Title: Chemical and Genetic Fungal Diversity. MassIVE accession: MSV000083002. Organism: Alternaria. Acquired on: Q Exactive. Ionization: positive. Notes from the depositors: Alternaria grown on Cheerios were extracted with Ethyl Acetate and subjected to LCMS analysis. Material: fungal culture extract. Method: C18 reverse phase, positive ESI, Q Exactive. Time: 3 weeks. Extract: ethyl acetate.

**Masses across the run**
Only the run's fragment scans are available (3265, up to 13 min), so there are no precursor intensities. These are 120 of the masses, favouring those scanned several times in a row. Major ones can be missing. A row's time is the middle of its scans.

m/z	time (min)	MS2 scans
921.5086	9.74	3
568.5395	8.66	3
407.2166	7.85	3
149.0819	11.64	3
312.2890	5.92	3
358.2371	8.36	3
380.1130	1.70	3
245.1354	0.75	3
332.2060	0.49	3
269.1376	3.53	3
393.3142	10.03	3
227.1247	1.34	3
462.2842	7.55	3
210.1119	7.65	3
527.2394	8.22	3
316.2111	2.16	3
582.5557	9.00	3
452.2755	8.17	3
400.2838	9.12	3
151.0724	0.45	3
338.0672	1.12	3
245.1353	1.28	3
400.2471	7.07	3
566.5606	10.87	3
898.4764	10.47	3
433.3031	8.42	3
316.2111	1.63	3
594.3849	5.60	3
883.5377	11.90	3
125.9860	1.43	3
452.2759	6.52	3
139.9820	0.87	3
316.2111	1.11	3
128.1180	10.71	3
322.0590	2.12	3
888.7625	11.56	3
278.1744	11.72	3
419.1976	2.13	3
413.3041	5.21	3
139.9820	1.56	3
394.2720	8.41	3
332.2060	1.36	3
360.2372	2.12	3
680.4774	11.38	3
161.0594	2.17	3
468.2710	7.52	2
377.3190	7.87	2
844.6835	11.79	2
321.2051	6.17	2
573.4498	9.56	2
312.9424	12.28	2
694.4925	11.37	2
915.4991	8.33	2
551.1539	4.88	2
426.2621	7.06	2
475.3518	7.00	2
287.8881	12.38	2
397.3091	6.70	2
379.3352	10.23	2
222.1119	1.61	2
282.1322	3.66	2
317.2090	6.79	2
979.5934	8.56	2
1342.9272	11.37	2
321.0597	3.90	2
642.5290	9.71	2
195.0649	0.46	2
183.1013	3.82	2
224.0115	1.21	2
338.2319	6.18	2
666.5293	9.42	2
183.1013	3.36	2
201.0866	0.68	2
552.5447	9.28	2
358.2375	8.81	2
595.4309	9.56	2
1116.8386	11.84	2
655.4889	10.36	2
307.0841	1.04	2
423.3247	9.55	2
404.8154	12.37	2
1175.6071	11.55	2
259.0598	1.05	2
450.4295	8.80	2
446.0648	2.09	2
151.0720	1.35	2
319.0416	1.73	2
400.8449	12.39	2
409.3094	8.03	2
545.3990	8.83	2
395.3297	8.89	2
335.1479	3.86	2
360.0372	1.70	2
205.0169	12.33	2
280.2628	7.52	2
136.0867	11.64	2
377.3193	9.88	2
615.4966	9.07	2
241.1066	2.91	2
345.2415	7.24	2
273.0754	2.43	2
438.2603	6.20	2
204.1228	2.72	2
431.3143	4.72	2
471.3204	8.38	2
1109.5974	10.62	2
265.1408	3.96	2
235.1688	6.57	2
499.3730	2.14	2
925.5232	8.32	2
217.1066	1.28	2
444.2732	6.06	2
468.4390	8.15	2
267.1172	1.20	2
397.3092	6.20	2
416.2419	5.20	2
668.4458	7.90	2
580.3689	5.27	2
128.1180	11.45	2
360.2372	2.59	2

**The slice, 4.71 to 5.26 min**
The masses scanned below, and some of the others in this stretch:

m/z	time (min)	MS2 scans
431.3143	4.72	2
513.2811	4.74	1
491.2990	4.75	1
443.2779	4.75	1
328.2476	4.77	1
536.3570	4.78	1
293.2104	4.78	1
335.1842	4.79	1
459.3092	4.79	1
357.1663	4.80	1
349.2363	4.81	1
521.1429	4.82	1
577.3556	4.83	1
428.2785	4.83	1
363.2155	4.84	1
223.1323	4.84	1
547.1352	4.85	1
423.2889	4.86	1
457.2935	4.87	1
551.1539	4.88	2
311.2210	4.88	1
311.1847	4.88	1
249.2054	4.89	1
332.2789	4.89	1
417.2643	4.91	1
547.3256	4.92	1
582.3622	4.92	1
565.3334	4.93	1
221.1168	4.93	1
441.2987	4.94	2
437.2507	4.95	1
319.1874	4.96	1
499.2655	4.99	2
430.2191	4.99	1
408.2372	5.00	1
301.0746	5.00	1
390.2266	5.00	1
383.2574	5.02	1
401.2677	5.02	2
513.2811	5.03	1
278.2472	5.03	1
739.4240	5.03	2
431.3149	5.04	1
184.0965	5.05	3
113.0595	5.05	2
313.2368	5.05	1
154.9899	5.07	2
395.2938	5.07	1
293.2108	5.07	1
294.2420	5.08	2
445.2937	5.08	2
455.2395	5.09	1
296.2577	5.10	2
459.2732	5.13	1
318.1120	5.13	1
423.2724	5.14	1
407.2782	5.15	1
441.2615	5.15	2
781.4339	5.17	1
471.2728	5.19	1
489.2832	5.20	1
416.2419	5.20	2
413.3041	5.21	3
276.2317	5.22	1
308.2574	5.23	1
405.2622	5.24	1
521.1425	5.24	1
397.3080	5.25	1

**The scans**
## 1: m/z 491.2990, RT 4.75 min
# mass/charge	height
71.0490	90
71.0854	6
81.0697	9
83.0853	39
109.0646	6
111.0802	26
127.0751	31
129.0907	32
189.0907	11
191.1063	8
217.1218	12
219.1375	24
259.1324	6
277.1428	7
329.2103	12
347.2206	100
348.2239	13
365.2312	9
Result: Best ion formula, uncertain: C28H43O7+. Confidence 0.81.
Annotated peaks:
- m/z 71.0490 C4H7O+
- m/z 71.0854 C5H11+
- m/z 81.0697 C6H9+
- m/z 83.0853 C6H11+
- m/z 109.0646 C7H9O+
- m/z 111.0802 C7H11O+
- m/z 127.0751 C7H11O2+
- m/z 129.0907 C7H13O2+
- m/z 189.0907 C12H13O2+
- m/z 191.1063 C12H15O2+
- m/z 217.1218 C14H17O2+
- m/z 219.1375 C14H19O2+
- m/z 259.1324 C16H19O3+
- m/z 277.1428 C16H21O4+
- m/z 329.2103 C21H29O3+
- m/z 347.2206 C21H31O4+
- m/z 365.2312 C21H33O5+

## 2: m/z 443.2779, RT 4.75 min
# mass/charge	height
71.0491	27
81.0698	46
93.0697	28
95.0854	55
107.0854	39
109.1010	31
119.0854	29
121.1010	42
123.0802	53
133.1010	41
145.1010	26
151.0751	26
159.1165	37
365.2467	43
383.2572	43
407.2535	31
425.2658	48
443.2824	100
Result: Neutral losses: C2H4O2 to 383.2572. Fragments with one fitting formula: 159.1165 C12H15+, 145.1010 C11H13+, 133.1010 C10H13+, 123.0802 C8H11O+, 119.0854 C9H11+, 109.1010 C8H13+, 107.0854 C8H11+, 95.0854 C7H11+, 93.0697 C7H9+, 81.0698 C6H9+, 71.0491 C4H7O+. No confident formula. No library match.

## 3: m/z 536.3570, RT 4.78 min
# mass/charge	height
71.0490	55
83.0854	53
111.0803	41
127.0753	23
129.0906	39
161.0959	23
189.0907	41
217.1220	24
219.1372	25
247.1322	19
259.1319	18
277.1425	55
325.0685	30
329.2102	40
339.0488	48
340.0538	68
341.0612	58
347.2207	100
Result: Best ion formula, uncertain: C30H50NO7+. Confidence 0.56.
Annotated peaks:
- m/z 71.0490 C4H7O+
- m/z 83.0854 C6H11+
- m/z 111.0803 C7H11O+
- m/z 127.0753 C7H11O2+
- m/z 129.0906 C7H13O2+
- m/z 161.0959 C11H13O+
- m/z 189.0907 C12H13O2+
- m/z 217.1220 C14H17O2+
- m/z 219.1372 C14H19O2+
- m/z 247.1322 C15H19O3+
- m/z 259.1319 C16H19O3+
- m/z 277.1425 C16H21O4+
- m/z 329.2102 C21H29O3+
- m/z 347.2207 C21H31O4+

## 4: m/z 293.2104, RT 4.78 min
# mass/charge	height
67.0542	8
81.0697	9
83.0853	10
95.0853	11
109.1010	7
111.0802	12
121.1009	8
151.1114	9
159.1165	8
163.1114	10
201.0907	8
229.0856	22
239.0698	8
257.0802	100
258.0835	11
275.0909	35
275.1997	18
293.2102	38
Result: The ion is C18H29O3+. Much of the strong signal is not assigned to this ion.

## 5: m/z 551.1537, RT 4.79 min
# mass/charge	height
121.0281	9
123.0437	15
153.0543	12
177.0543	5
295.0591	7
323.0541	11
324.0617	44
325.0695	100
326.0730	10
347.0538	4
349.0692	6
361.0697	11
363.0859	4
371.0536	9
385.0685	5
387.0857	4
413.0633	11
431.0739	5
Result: Likely formula C29H26O11 ([M+H]+, ion C29H27O11+). Confidence 0.79.
Annotated peaks:
- m/z 121.0281 C7H5O2+
- m/z 123.0437 C7H7O2+
- m/z 153.0543 C8H9O3+
- m/z 177.0543 C10H9O3+
- m/z 295.0591 C17H11O5+
- m/z 323.0541 C18H11O6+
- m/z 324.0617 C18H12O6+•
- m/z 325.0695 C18H13O6+
- m/z 349.0692 C20H13O6+
- m/z 361.0697 C21H13O6+
- m/z 385.0685 C23H13O6+
- m/z 431.0739 C24H15O8+

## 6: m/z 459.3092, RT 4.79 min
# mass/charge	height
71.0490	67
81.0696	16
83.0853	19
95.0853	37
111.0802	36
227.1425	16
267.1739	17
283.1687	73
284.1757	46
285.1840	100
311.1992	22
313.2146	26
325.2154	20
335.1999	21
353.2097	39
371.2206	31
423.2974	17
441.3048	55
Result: Ranked ion formulas (unconfirmed): C28H43O5+, score 0.67. Under C28H43O5+: assigned ions: 371.2206 C23H31O4+, 325.2154 C22H29O2+, 313.2146 C21H29O2+, 311.1992 C21H27O2+, 285.1840 C19H25O2+, 283.1687 C19H23O2+, 267.1739 C19H23O+, 227.1425 C16H19O+, 111.0802 C7H11O+, 95.0853 C7H11+, 83.0853 C6H11+, 81.0696 C6H9+, 71.0490 C4H7O+. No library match.

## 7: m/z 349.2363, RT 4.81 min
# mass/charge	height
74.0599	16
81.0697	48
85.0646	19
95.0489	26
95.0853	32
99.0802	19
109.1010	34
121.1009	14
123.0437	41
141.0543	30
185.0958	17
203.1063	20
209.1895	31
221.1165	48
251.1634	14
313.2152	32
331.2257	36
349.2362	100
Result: Likely formula C21H32O4 ([M+H]+, ion C21H33O4+). Confidence 0.81. Likely class: Prenol lipids.
Annotated peaks:
- m/z 81.0697 C6H9+
- m/z 85.0646 C5H9O+
- m/z 95.0489 C6H7O+
- m/z 95.0853 C7H11+
- m/z 99.0802 C6H11O+
- m/z 109.1010 C8H13+
- m/z 123.0437 C7H7O2+
- m/z 141.0543 C7H9O3+
- m/z 185.0958 C13H13O+
- m/z 203.1063 C13H15O2+
- m/z 209.1895 C14H25O+
- m/z 221.1165 C13H17O3+
- m/z 251.1634 C15H23O3+
- m/z 313.2152 C21H29O2+
- m/z 331.2257 C21H31O3+
- m/z 349.2362 precursor

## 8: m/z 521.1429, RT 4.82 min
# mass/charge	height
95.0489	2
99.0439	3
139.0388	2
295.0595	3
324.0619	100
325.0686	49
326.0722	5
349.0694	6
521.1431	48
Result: Best ion formula, uncertain: C28H25O10+. This scan alone may not settle the call. Confidence 0.77.
Annotated peaks:
- m/z 324.0619 C18H12O6+•
- m/z 349.0694 C20H13O6+
- m/z 521.1431 precursor

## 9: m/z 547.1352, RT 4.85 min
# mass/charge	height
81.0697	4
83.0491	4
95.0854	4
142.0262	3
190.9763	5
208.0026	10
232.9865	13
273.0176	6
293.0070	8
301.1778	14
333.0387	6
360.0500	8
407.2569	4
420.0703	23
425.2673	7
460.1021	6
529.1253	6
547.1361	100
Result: Neutral losses: H2O to 529.1253. Fragments with one fitting formula: 95.0854 C7H11+, 83.0491 C5H7O+, 81.0697 C6H9+. No confident formula. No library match.

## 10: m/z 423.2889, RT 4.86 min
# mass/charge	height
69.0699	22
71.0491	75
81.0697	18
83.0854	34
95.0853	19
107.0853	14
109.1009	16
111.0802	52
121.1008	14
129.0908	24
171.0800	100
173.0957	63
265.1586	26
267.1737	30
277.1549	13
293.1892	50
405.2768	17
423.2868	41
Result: Best ion formula, uncertain: C28H39O3+. This scan alone may not settle the call. Confidence 0.73.
Annotated peaks:
- m/z 69.0699 C5H9+
- m/z 71.0491 C4H7O+
- m/z 81.0697 C6H9+
- m/z 83.0854 C6H11+
- m/z 95.0853 C7H11+
- m/z 107.0853 C8H11+
- m/z 109.1009 C8H13+
- m/z 111.0802 C7H11O+
- m/z 129.0908 C7H13O2+
- m/z 171.0800 C12H11O+
- m/z 173.0957 C12H13O+
- m/z 265.1586 C19H21O+
- m/z 267.1737 C19H23O+
- m/z 293.1892 C21H25O+
- m/z 405.2768 C28H37O2+
- m/z 423.2868 precursor

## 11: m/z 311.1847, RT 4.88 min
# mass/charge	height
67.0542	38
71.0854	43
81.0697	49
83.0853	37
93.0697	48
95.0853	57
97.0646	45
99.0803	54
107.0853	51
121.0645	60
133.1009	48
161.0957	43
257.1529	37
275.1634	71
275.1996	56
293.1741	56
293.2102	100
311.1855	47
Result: Best ion formula, uncertain: C17H27O5+. Confidence 0.78.
Annotated peaks:
- m/z 67.0542 C5H7+
- m/z 71.0854 C5H11+
- m/z 81.0697 C6H9+
- m/z 83.0853 C6H11+
- m/z 93.0697 C7H9+
- m/z 95.0853 C7H11+
- m/z 97.0646 C6H9O+
- m/z 99.0803 C6H11O+
- m/z 107.0853 C8H11+
- m/z 121.0645 C8H9O+
- m/z 133.1009 C10H13+
- m/z 161.0957 C11H13O+
- m/z 257.1529 C17H21O2+
- m/z 275.1634 C17H23O3+
- m/z 293.1741 C17H25O4+
- m/z 311.1855 precursor

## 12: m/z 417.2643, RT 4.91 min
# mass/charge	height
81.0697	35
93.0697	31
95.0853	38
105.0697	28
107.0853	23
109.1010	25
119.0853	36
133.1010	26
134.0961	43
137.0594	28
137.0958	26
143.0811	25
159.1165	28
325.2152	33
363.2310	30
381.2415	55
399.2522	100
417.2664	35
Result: Best ion formula, uncertain: C25H37O5+. This scan alone may not settle the call. Confidence 0.82.
Annotated peaks:
- m/z 81.0697 C6H9+
- m/z 93.0697 C7H9+
- m/z 95.0853 C7H11+
- m/z 105.0697 C8H9+
- m/z 107.0853 C8H11+
- m/z 109.1010 C8H13+
- m/z 119.0853 C9H11+
- m/z 133.1010 C10H13+
- m/z 137.0594 C8H9O2+
- m/z 137.0958 C9H13O+
- m/z 159.1165 C12H15+
- m/z 325.2152 C22H29O2+
- m/z 363.2310 C25H31O2+
- m/z 381.2415 C25H33O3+
- m/z 399.2522 C25H35O4+
- m/z 417.2664 precursor

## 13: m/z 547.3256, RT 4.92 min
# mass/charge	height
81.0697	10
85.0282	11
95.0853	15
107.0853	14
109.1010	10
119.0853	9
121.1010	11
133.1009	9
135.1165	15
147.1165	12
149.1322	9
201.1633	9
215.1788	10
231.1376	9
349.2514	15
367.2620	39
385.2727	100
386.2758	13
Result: Likely formula C31H46O8 ([M+H]+, ion C31H47O8+). Confidence 0.85.
Annotated peaks:
- m/z 81.0697 C6H9+
- m/z 85.0282 C4H5O2+
- m/z 95.0853 C7H11+
- m/z 107.0853 C8H11+
- m/z 109.1010 C8H13+
- m/z 119.0853 C9H11+
- m/z 133.1009 C10H13+
- m/z 135.1165 C10H15+
- m/z 147.1165 C11H15+
- m/z 149.1322 C11H17+
- m/z 201.1633 C15H21+
- m/z 215.1788 C16H23+
- m/z 231.1376 C15H19O2+
- m/z 349.2514 C25H33O+
- m/z 367.2620 C25H35O2+
- m/z 385.2727 C25H37O3+

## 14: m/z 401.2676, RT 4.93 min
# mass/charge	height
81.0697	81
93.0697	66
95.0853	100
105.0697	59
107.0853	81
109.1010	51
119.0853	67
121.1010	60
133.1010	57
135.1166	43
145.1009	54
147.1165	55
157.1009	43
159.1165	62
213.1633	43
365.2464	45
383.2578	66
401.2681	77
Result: Level 3: related to the [M+H]+ ion of Bufalin, CC12CCC(O)CC1CCC1C2CCC2(C)C(c3ccc(=O)oc3)CCC12O, with +CH2 (+14.0157 Da). Formula C25H36O4, [M+H]+. Reads as one more CH2 (methylated form or homolog). The link is tentative.
Annotated peaks:
- m/z 81.0697 C6H9+
- m/z 93.0697 C7H9+
- m/z 95.0853 C7H11+
- m/z 105.0697 C8H9+
- m/z 107.0853 C8H11+
- m/z 109.1010 C8H13+
- m/z 119.0853 C9H11+
- m/z 133.1010 C10H13+
- m/z 135.1166 C10H15+
- m/z 145.1009 C11H13+
- m/z 147.1165 C11H15+
- m/z 157.1009 C12H13+
- m/z 159.1165 C12H15+
- m/z 213.1633 C16H21+
- m/z 365.2464 C25H33O2+
- m/z 383.2578 C25H35O3+
- m/z 401.2681 precursor

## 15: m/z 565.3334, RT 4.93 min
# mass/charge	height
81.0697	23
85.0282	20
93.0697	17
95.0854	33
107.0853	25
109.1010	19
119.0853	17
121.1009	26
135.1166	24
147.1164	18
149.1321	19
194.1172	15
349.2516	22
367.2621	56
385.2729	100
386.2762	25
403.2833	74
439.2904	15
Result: Fragments with one fitting formula: 149.1321 C11H17+, 147.1164 C11H15+, 135.1166 C10H15+, 119.0853 C9H11+, 109.1010 C8H13+, 107.0853 C8H11+, 95.0854 C7H11+, 93.0697 C7H9+, 85.0282 C4H5O2+, 81.0697 C6H9+. No confident formula. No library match.

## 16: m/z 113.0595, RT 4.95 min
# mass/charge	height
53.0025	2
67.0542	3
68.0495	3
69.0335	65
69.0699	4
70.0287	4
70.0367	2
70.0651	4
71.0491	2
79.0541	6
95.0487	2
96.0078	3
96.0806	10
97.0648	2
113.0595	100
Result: Tentatively (Hydroxyethyl)methacrylate, C=C(C)C(=O)OCCO (C6H10O3, [M+H-H2O]+). Confidence 0.67.
Annotated peaks:
- m/z 67.0542 C5H7+
- m/z 69.0335 C4H5O+
- m/z 69.0699 C5H9+
- m/z 113.0595 precursor
Possible structures for C6H10O3 [M+H-H2O]+ (probability):
- (Hydroxyethyl)methacrylate, C=C(C)C(=O)OCCO, p=0.67
- something else, p=0.33

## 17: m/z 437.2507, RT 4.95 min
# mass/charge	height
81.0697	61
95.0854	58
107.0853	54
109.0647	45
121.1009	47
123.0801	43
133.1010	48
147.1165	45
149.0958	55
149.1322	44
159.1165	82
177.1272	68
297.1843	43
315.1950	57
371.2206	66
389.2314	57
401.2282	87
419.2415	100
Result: Neutral losses: H2O to 419.2415. Fragments with one fitting formula: 159.1165 C12H15+, 149.1322 C11H17+, 149.0958 C10H13O+, 147.1165 C11H15+, 133.1010 C10H13+, 123.0801 C8H11O+, 109.0647 C7H9O+, 107.0853 C8H11+, 95.0854 C7H11+, 81.0697 C6H9+. No confident formula. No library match.

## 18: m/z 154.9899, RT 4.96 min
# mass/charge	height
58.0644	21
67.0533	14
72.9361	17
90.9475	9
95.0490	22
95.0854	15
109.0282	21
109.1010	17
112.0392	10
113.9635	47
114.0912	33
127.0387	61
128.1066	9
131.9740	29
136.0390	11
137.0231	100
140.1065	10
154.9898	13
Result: Reads as iron adduct ion (FeC4H7N2O+). This scan alone may not settle the call. Confidence 0.91.

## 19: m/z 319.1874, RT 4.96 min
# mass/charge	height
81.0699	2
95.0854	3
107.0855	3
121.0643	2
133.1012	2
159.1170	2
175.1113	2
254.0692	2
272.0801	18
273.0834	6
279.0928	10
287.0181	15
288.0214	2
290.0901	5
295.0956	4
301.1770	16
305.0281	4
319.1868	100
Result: Best ion formula, uncertain: C17H28NaO4+. Another ion of the same compound would help confirm this.

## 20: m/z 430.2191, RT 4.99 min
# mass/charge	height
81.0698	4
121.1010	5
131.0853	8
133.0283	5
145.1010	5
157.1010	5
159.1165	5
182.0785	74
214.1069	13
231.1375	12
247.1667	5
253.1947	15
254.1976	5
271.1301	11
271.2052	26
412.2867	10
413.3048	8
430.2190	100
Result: Tentatively Berkedrimane B, CC(=O)NC(C(=O)OC1CCC(C)(C)C2CC=C3C(=O)OCC3(O)C12C)C(C)C or a related isomer (C22H33NO6, [M+Na]+). Confidence 0.55.
Annotated peaks:
- m/z 81.0698 C6H9+
- m/z 131.0853 C10H11+
- m/z 133.0283 C8H5O2+
- m/z 145.1010 C11H13+
- m/z 157.1010 C12H13+
- m/z 159.1165 C12H15+
- m/z 182.0785 C7H13NNaO3+
- m/z 214.1069 C10H16NO4+
- m/z 231.1375 C15H19O2+
- m/z 247.1667 C14H24NaO2+
- m/z 253.1947 C19H25+
- m/z 271.1301 C15H20NaO3+
- m/z 271.2052 C19H27O+
- m/z 430.2190 precursor
Possible structures for C22H33NO6 [M+Na]+ (probability):
- Berkedrimane B, CC(=O)NC(C(=O)OC1CCC(C)(C)C2CC=C3C(=O)OCC3(O)C12C)C(C)C, p=0.20
- Minioluteumide E, CC(=O)NC(C(=O)OC1CC2C(C)(C)CCC(O)C2(C)C2=C1C(=O)OC2)C(C)C, p=0.04
- Minioluteumide D, CC(=O)NC(C(=O)OC1CCC(C)(C)C2CC(O)C3=C(COC3=O)C12C)C(C)C, p=0.03
- something else, p=0.73

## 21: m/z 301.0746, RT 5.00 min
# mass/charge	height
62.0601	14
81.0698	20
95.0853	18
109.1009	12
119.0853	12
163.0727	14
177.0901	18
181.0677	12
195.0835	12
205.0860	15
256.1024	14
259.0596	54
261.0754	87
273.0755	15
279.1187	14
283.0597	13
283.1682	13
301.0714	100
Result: Fragments with one fitting formula: 119.0853 C9H11+, 109.1009 C8H13+, 95.0853 C7H11+, 81.0698 C6H9+, 62.0601 C2H8NO+. No confident formula. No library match.

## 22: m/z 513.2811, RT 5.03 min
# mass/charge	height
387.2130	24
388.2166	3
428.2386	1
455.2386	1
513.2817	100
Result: Best ion formula, uncertain: C28H42NaO7+. Confidence 0.83.
Annotated peaks:
- m/z 387.2130 C21H32NaO5+
- m/z 513.2817 precursor

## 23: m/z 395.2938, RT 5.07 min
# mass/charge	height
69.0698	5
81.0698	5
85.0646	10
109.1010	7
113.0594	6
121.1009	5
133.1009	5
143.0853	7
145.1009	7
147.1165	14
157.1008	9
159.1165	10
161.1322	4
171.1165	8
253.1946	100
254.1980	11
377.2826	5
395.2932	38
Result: The ion is C27H39O2+. Confidence 1.00.
Annotated peaks:
- m/z 69.0698 C5H9+
- m/z 81.0698 C6H9+
- m/z 85.0646 C5H9O+
- m/z 109.1010 C8H13+
- m/z 113.0594 C6H9O2+
- m/z 133.1009 C10H13+
- m/z 143.0853 C11H11+
- m/z 145.1009 C11H13+
- m/z 147.1165 C11H15+
- m/z 157.1008 C12H13+
- m/z 159.1165 C12H15+
- m/z 161.1322 C12H17+
- m/z 171.1165 C13H15+
- m/z 253.1946 C19H25+
- m/z 377.2826 C27H37O+
- m/z 395.2932 precursor

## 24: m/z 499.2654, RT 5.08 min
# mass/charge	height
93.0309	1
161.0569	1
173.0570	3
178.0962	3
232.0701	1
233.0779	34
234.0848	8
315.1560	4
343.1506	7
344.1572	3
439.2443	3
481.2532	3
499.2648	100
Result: Likely formula C27H40O7 ([M+Na]+, ion C27H40NaO7+). Confidence 0.99.
Annotated peaks:
- m/z 161.0569 C8H10NaO2+
- m/z 173.0570 C9H10NaO2+
- m/z 233.0779 C11H14NaO4+
- m/z 234.0848 C11H15NaO4+•
- m/z 315.1560 C17H24NaO4+
- m/z 343.1506 C18H24NaO5+
- m/z 439.2443 C25H36NaO5+
- m/z 481.2532 C27H38NaO6+
- m/z 499.2648 precursor
Possible structures for C27H40O7 [M+Na]+ (probability):
- asnovolin I, COC(=O)CCC1(C)C(C(C)(C)O)CCC(C)C12CC1(C)C(C)=C(C(=O)OC)C(=O)C(C)=C1O2, p=0.13
- something else, p=0.87

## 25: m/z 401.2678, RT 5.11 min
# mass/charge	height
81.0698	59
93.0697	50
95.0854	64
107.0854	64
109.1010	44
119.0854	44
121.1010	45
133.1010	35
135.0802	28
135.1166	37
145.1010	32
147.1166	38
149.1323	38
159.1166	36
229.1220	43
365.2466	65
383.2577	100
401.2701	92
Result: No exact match. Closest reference: terpestacin, CC1=CCC2(C)C(=O)C(O)=C(C(C)CO)C2CC=C(C)C(O)CCC(C)=CCC1 ([M+H-H2O]+ 385.2737), shifted by +15.9949 (+O). Ion formula C25H37O4+. Most simply an extra oxygen (hydroxylated or oxidized form), position undetermined. Treat the relationship as a lead only.
Annotated peaks:
- m/z 81.0698 C6H9+
- m/z 93.0697 C7H9+
- m/z 95.0854 C7H11+
- m/z 107.0854 C8H11+
- m/z 109.1010 C8H13+
- m/z 119.0854 C9H11+
- m/z 133.1010 C10H13+
- m/z 135.0802 C9H11O+
- m/z 135.1166 C10H15+
- m/z 145.1010 C11H13+
- m/z 147.1166 C11H15+
- m/z 149.1323 C11H17+
- m/z 159.1166 C12H15+
- m/z 229.1220 C15H17O2+
- m/z 365.2466 C25H33O2+
- m/z 383.2577 C25H35O3+
- m/z 401.2701 precursor

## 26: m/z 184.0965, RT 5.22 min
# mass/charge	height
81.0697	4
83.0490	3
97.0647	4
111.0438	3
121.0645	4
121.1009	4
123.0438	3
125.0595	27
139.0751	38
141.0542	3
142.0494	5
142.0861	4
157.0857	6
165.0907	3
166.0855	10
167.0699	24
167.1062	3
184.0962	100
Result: Likely formula C9H13NO3 ([M+H]+, ion C9H14NO3+). Confidence 0.93.
Annotated peaks:
- m/z 81.0697 C6H9+
- m/z 83.0490 C5H7O+
- m/z 97.0647 C6H9O+
- m/z 111.0438 C6H7O2+
- m/z 121.0645 C8H9O+
- m/z 123.0438 C7H7O2+
- m/z 125.0595 C7H9O2+
- m/z 139.0751 C8H11O2+
- m/z 141.0542 C7H9O3+
- m/z 142.0494 C6H8NO3+
- m/z 142.0861 C7H12NO2+
- m/z 157.0857 C8H13O3+
- m/z 166.0855 C9H12NO2+
- m/z 167.0699 C9H11O3+
- m/z 184.0962 precursor
Possible structures for C9H13NO3 [M+H]+ (probability):
- 3-Aipta, CC(=O)C1=C(O)C(C(C)C)NC1=O, p=0.20
- something else, p=0.80

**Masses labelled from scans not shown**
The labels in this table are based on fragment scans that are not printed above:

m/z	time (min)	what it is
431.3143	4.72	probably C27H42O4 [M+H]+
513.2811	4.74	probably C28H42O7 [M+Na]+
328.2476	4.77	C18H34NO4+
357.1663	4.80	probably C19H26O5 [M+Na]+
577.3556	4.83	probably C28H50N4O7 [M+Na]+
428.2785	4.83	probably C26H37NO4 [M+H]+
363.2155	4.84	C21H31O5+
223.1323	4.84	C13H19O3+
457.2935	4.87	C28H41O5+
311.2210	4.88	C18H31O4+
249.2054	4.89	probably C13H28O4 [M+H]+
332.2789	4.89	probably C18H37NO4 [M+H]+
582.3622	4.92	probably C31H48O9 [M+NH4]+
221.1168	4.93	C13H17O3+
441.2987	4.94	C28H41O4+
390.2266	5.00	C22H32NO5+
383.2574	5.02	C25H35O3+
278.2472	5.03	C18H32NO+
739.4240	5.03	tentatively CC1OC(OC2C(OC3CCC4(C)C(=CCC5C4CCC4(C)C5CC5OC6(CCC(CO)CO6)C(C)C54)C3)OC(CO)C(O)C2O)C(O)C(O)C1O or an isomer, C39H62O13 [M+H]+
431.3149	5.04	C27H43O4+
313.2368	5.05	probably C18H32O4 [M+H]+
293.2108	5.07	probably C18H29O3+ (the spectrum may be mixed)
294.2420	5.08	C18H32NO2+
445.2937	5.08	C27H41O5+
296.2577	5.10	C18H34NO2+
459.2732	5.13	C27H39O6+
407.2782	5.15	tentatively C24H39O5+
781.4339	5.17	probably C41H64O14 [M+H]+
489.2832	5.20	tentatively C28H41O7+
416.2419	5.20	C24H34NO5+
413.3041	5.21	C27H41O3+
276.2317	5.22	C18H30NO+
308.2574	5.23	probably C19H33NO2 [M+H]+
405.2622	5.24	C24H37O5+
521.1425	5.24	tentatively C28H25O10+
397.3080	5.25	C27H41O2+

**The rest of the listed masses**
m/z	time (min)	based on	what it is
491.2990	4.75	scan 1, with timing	probably [M+H]+ of the molecule that gives 513.2811 (C28H42O7)
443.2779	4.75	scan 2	not assigned
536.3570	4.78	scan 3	tentatively C30H50NO7+
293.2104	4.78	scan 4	probably C18H29O3+ (the spectrum may be mixed)
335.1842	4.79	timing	probably [M+H]+ of the molecule that gives 357.1663 (C19H26O5)
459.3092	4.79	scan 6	not assigned
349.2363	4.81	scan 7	probably C21H32O4 [M+H]+
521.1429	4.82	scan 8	tentatively C28H25O10+
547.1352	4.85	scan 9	not assigned
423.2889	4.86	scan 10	tentatively C28H39O3+
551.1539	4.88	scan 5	probably C29H26O11 [M+H]+
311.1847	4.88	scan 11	tentatively C17H27O5+
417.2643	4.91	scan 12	tentatively C25H37O5+
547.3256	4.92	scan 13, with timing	probably [M+H-H2O]+ of the molecule that gives 582.3622 (C31H48O9)
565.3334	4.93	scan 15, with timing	probably [M+H]+ of the molecule that gives 582.3622 (C31H48O9)
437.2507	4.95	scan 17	not assigned
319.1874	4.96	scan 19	tentatively C17H28NaO4+
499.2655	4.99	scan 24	probably C27H40O7 [M+Na]+
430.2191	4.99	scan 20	tentatively Berkedrimane B or an isomer, C22H33NO6 [M+Na]+
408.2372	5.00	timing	probably [M+H]+ of the molecule that gives 430.2191 (tentatively Berkedrimane B or an isomer)
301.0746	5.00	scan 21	not assigned
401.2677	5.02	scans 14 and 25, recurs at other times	probably C25H36O4 [M+H]+ (perhaps background, or a peak's tail)
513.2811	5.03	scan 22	tentatively C28H42NaO7+
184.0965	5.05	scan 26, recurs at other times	probably C9H13NO3 [M+H]+ (perhaps background, or a peak's tail)
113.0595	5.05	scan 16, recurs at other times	tentatively (Hydroxyethyl)methacrylate, C6H10O3 [M+H-H2O]+, usually a lab contaminant (perhaps background, or a peak's tail)
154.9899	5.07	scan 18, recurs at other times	probably an iron adduct ion (perhaps background, or a peak's tail)
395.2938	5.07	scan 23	C27H39O2+
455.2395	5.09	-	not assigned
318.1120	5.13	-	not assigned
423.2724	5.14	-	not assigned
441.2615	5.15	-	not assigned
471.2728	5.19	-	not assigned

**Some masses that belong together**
- At 4.74 min, 2 masses probably come from one molecule, C28H42O7: 513.2811 [M+Na]+ and 491.2990 [M+H]+.
- At 4.80 min, 2 masses probably come from one molecule, C19H26O5: 357.1663 [M+Na]+ and 335.1842 [M+H]+.
- At 4.92 min, 3 masses probably come from one molecule, C31H48O9: 582.3622 [M+NH4]+, 565.3334 [M+H]+ and 547.3256 [M+H-H2O]+.
- At 4.99 min, 2 masses probably come from one molecule, tentatively Berkedrimane B or an isomer (C22H33NO6): 430.2191 [M+Na]+ and 408.2372 [M+H]+.